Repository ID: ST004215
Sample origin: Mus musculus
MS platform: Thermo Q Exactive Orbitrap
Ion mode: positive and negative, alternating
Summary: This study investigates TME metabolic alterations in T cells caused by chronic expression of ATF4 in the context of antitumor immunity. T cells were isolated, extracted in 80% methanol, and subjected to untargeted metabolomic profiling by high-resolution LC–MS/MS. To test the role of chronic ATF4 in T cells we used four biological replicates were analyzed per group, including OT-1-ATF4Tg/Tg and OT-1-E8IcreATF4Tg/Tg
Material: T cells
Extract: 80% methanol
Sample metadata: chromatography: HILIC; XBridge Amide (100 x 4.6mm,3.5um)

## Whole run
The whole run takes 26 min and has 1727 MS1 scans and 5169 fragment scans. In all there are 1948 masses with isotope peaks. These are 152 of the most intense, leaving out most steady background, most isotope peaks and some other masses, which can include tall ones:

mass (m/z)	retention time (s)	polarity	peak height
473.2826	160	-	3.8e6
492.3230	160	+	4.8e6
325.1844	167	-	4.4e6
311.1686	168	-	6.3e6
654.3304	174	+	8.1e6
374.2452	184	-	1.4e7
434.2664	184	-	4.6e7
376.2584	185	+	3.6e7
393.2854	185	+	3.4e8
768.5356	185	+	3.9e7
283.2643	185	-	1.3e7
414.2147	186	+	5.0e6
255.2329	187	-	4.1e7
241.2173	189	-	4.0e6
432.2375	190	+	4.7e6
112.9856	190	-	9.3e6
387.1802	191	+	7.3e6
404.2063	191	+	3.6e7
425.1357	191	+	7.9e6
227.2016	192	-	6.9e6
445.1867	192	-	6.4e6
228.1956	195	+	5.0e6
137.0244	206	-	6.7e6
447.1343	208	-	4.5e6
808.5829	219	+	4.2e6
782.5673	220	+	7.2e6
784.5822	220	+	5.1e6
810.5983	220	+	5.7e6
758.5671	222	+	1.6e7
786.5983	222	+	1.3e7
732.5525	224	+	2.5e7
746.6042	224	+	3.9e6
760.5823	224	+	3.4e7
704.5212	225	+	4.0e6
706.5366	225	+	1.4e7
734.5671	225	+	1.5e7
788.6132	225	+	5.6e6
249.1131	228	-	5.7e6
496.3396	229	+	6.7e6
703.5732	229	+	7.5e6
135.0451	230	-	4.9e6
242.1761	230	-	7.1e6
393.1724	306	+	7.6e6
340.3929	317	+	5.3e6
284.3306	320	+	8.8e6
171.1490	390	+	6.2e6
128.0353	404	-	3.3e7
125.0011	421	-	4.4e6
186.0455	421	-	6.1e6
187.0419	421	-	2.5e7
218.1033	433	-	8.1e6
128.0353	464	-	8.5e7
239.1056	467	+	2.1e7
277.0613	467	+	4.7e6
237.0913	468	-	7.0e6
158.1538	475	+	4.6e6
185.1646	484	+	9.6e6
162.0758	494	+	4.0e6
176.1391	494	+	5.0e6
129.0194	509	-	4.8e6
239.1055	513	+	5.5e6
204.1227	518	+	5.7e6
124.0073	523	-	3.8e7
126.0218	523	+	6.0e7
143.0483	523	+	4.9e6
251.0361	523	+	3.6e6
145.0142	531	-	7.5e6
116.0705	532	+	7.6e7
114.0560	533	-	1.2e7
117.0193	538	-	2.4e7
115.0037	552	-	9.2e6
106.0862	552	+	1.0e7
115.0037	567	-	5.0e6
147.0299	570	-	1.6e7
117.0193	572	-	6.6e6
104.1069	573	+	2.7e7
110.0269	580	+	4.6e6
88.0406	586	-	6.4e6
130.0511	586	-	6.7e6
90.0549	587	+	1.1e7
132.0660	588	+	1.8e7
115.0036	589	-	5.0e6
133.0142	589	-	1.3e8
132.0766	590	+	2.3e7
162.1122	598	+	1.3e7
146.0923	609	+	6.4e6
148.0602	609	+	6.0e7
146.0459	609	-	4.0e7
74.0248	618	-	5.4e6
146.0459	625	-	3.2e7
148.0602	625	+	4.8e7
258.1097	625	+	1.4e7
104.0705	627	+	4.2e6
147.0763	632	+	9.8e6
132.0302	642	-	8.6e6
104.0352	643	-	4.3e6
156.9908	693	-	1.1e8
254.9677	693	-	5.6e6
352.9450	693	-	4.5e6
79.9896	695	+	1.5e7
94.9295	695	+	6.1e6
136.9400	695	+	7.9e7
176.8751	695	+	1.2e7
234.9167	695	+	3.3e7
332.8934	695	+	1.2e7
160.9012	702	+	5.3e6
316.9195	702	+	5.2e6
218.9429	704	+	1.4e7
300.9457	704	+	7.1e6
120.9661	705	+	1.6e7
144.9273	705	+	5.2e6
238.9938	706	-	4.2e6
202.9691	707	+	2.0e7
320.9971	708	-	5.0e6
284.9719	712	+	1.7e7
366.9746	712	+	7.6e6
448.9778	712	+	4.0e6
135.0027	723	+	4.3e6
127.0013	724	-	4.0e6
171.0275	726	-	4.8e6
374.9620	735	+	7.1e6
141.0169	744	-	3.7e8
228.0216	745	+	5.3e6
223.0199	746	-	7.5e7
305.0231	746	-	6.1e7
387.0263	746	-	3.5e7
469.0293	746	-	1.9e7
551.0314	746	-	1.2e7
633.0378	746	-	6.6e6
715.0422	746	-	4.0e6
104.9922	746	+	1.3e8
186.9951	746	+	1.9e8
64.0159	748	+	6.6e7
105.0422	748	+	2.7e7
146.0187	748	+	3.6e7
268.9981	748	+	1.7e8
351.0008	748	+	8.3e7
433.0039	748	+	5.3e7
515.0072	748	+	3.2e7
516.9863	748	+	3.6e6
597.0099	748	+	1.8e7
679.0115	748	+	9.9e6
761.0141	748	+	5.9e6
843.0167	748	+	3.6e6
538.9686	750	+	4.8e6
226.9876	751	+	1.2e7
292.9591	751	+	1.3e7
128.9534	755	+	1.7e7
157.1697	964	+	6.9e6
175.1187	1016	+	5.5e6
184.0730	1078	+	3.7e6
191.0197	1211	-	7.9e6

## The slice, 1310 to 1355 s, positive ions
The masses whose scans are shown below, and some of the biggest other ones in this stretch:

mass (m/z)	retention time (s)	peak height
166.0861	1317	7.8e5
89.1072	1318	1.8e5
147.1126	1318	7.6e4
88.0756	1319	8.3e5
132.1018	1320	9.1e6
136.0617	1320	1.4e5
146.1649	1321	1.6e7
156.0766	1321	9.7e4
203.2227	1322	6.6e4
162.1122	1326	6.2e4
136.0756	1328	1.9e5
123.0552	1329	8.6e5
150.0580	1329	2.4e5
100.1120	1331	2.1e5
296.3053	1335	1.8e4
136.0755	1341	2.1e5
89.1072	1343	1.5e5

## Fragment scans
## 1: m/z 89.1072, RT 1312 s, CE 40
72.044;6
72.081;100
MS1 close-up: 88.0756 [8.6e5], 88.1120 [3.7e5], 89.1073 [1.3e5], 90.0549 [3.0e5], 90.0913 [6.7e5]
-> [M+H]+ of C4H12N2; best candidate, uncertain: Putrescine, NCCCCN. Estimated probability 0.67. Class: Organonitrogen compounds. The spectrum may be mixed.
Peak formulas, by exact mass: 72.081 C4H10N+ (NH3 lost)
Structure candidates for C4H12N2 [M+H]+, most likely first: Putrescine, NCCCCN: 67%; not listed: 33%

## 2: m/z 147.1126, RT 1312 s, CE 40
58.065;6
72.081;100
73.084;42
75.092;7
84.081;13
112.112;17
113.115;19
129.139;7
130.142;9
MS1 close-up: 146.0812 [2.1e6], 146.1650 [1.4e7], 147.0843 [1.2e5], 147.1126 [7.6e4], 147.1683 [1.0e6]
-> The ion is C6H15N2O2+. Estimated probability 1.00.
Peak formulas, by exact mass: 58.065 C3H8N+ (C3H7NO2 lost); 72.081 C4H10N+ (C2H5NO2 lost); 75.092 C3H11N2+ (C3H4O2 lost); 84.081 C5H10N+ (CH5NO2 lost)

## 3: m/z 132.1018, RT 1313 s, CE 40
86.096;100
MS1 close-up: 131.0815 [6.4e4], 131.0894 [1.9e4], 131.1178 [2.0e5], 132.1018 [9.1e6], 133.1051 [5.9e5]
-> C6H14NO2+; most likely C6H13NO2 as [M+H]+. No structure assigned. Estimated probability 0.92. Class: Carboxylic acids and derivatives. This scan alone may not settle the call.
Peak formulas, by exact mass: 86.096 C5H12N+ (CH2O2 lost)
Structure candidates for C6H13NO2 [M+H]+, most likely first: Isoleucine, CCC(C)C(N)C(=O)O: 48%; Leucine, CC(C)CC(N)C(=O)O: 8%; Norleucine, CCCCC(N)C(=O)O: 3%; not listed: 41%

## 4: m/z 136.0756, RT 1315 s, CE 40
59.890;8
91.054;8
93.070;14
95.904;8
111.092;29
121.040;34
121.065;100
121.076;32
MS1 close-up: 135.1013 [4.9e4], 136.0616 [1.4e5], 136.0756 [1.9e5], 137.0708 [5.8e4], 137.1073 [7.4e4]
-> Tentative composition C8H10NO+.

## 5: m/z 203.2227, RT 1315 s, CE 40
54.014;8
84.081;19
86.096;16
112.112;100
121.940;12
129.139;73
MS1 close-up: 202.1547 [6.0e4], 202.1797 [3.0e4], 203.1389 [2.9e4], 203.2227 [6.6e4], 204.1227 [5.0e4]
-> Likely Spermine, NCCCNCCCCNCCCN (C10H26N4, [M+H]+). Some main peaks are unassigned, so the spectrum may be mixed.

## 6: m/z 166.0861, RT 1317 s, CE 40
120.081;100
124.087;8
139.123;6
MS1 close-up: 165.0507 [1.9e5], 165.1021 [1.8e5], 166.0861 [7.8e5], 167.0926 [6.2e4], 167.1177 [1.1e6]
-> Phenylalanine, NC(Cc1ccccc1)C(=O)O; C9H11NO2, [M+H]+. No standard was run. Estimated probability 0.93. Class: Carboxylic acids and derivatives.
Peak formulas, by exact mass: 120.081 C8H10N+ phenylalanine immonium
Structure candidates for C9H11NO2 [M+H]+, most likely first: Phenylalanine, NC(Cc1ccccc1)C(=O)O: 93%; not listed: 7%

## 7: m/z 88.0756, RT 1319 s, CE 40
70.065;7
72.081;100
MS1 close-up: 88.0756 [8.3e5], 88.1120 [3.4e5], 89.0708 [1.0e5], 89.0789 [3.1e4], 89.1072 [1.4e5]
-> The ion is C4H10NO+. May be an in-source fragment.

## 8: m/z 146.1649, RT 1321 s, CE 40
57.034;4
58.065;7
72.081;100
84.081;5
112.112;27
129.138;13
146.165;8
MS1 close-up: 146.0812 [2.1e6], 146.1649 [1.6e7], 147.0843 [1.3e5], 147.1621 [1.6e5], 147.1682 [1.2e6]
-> [M+H]+ of spermidine (C7H19N3); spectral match. NCCCCNCCCN. Compound class: Organonitrogen compounds.
Peak formulas, by exact mass: 58.065 C3H8N+ (C4H12N2 lost); 72.081 C4H10N+ (*CCCCN); 129.138 C7H17N2+ (NH3 lost); 146.165 C7H20N3+ (precursor)

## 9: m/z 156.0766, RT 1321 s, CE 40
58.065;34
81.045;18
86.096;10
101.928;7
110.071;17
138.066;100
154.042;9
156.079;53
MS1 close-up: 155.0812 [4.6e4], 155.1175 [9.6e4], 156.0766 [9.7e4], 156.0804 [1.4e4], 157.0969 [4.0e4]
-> Ranked ion formulas (unconfirmed): C6H10N3O2+, score 0.95. Top candidate: [M+H]+ of C6H9N3O2. If C6H10N3O2+: fragments: 138.066 C6H8N3O+, 110.071 C5H8N3+, 81.045 C4H5N2+, 58.065 C3H8N+. Mass differences fit H2O to 138.066. The spectrum may be mixed.

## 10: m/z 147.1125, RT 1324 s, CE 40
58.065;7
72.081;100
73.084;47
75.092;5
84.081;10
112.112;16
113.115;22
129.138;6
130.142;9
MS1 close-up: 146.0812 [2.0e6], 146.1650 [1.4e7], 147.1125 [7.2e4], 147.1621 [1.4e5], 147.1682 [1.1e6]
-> The ion is C6H15N2O2+. Estimated probability 1.00.
Peak formulas, by exact mass: 58.065 C3H8N+ (C3H7NO2 lost); 72.081 C4H10N+ (C2H5NO2 lost); 75.092 C3H11N2+ (C3H4O2 lost); 84.081 C5H10N+ (CH5NO2 lost)

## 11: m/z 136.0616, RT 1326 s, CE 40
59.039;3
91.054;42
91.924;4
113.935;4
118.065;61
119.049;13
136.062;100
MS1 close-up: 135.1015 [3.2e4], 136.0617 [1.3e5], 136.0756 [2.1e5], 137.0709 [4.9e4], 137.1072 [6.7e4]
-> Tentative composition C5H6N5+. Some main peaks are unassigned, so the spectrum may be mixed. The spectrum may be mixed.

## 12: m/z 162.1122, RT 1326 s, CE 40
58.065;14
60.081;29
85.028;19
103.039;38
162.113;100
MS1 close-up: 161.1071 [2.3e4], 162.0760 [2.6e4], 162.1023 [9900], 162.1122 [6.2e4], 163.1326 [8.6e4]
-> The ion is C7H16NO3+. Estimated probability 1.00.
Peak formulas, by exact mass: 58.065 C3H8N+ (C4H8O3 lost); 60.081 C3H10N+ (C4H6O3 lost); 85.028 C4H5O2+; 103.039 C4H7O3+ (C3H9N lost); 162.113 C7H16NO3+ (precursor)

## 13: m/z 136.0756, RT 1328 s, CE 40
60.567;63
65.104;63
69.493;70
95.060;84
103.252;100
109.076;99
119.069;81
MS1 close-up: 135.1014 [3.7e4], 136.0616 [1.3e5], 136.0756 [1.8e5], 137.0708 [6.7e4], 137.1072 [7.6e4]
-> Tentative composition C8H10NO+. Some main peaks are unassigned, so the spectrum may be mixed.

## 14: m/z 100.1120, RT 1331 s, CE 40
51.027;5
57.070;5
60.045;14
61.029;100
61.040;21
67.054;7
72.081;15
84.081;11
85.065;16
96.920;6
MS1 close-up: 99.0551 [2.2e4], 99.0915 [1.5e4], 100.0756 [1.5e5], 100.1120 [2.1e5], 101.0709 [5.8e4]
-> Tentative composition C6H14N+. Some main peaks are unassigned, so the spectrum may be mixed.

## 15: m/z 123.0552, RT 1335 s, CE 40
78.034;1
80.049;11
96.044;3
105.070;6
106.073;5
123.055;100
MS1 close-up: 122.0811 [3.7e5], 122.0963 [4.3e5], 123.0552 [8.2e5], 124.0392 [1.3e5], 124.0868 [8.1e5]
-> C6H7N2O+; most likely C6H6N2O as [M+H]+. No structure assigned. Estimated probability 0.94.
Peak formulas, by exact mass: 78.034 C5H4N+ (CH3NO lost); 80.049 C5H6N+ (HNCO lost); 96.044 C5H6NO+ (HCN lost); 123.055 C6H7N2O+ (precursor)
Structure candidates for C6H6N2O [M+H]+, most likely first: Nicotinamide, NC(=O)c1cccnc1: 48%; Isonicotinamide, NC(=O)c1ccncc1: 20%; 4H-pyrrolo[1,2-e][1,2,5]oxadiazine, C1=NOc2cccn2C1: 4%; not listed: 28%

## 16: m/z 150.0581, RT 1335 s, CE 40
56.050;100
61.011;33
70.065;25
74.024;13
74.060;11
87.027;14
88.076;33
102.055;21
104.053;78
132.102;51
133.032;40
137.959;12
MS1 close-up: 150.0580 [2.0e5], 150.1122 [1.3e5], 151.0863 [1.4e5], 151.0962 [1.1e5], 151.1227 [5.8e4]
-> Likely Methionine, CSCCC(N)C(=O)O (C5H11NO2S, [M+H]+). Estimated probability 0.89. Class: Carboxylic acids and derivatives.
Peak formulas, by exact mass: 56.050 C3H6N+ (C2H6O2S lost); 61.011 C2H5S+ (C3H7NO2 lost); 70.065 C4H8N+ (CH4O2S lost); 74.024 C2H4NO2+ (C3H8S lost); 74.060 C3H8NO+ (C2H4OS lost); 87.027 C4H7S+ (CH5NO2 lost); 88.076 C4H10NO+ (CH2OS lost); 102.055 C4H8NO2+ (CH4S lost); 104.053 C4H10NS+ (CH2O2 lost); 133.032 C5H9O2S+ (NH3 lost)
Structure candidates for C5H11NO2S [M+H]+, most likely first: Methionine, CSCCC(N)C(=O)O: 89%; not listed: 11%

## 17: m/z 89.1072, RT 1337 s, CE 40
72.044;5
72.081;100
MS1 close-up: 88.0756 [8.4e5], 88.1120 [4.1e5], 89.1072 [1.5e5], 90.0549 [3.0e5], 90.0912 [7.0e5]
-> C4H13N2+; most likely C4H12N2 as [M+H]+. No structure assigned. Estimated probability 0.87. Class: Organonitrogen compounds. The spectrum may be mixed.
Peak formulas, by exact mass: 72.081 C4H10N+ (NH3 lost)
Structure candidates for C4H12N2 [M+H]+, most likely first: Putrescine, NCCCCN: 18%; 1,1-Dimethylethylenediamine, CN(C)CCN: 9%; not listed: 73%

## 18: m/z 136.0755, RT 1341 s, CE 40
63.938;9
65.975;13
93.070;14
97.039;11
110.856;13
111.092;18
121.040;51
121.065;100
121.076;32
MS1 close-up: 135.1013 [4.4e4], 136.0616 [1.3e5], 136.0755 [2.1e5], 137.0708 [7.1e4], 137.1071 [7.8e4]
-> Tentative composition C8H10NO+. Some main peaks are unassigned, so the spectrum may be mixed.

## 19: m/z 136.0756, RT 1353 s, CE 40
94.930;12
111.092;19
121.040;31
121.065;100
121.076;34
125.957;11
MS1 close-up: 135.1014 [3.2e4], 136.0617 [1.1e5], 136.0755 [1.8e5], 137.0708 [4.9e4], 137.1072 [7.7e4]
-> Tentative composition C8H10NO+. Some main peaks are unassigned, so the spectrum may be mixed.

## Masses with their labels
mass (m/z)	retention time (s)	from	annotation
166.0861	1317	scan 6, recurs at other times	Phenylalanine, C9H11NO2 [M+H]+ (perhaps background, or a peak's tail)
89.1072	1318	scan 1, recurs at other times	tentatively Putrescine, C4H12N2 [M+H]+ (the spectrum may be mixed) (perhaps background, or a peak's tail)
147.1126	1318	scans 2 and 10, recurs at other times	C6H15N2O2+ (perhaps background, or a peak's tail)
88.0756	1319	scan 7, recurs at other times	probably C4H10NO+ (perhaps background, or a peak's tail)
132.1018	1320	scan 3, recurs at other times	probably C6H13NO2 [M+H]+ (perhaps background, or a peak's tail)
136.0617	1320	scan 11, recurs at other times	tentatively C5H6N5+ (the spectrum may be mixed) (perhaps background, or a peak's tail)
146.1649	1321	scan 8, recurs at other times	putatively spermidine, C7H19N3 [M+H]+ (perhaps background, or a peak's tail)
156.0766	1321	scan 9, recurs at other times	no label (perhaps background, or a peak's tail)
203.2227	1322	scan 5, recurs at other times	likely Spermine, C10H26N4 [M+H]+ (the spectrum may be mixed) (perhaps background, or a peak's tail)
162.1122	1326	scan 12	C7H16NO3+
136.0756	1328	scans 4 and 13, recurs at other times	tentatively C8H10NO+ (perhaps background, or a peak's tail)
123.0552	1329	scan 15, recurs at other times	probably C6H6N2O [M+H]+ (perhaps background, or a peak's tail)
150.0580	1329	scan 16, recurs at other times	likely Methionine, C5H11NO2S [M+H]+ (perhaps background, or a peak's tail)
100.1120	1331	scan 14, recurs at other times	tentatively C6H14N+ (the spectrum may be mixed) (perhaps background, or a peak's tail)
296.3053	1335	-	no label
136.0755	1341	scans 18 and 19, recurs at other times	tentatively C8H10NO+ (the spectrum may be mixed) (perhaps background, or a peak's tail)
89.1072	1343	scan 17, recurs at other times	probably C4H12N2 [M+H]+ (the spectrum may be mixed) (perhaps background, or a peak's tail)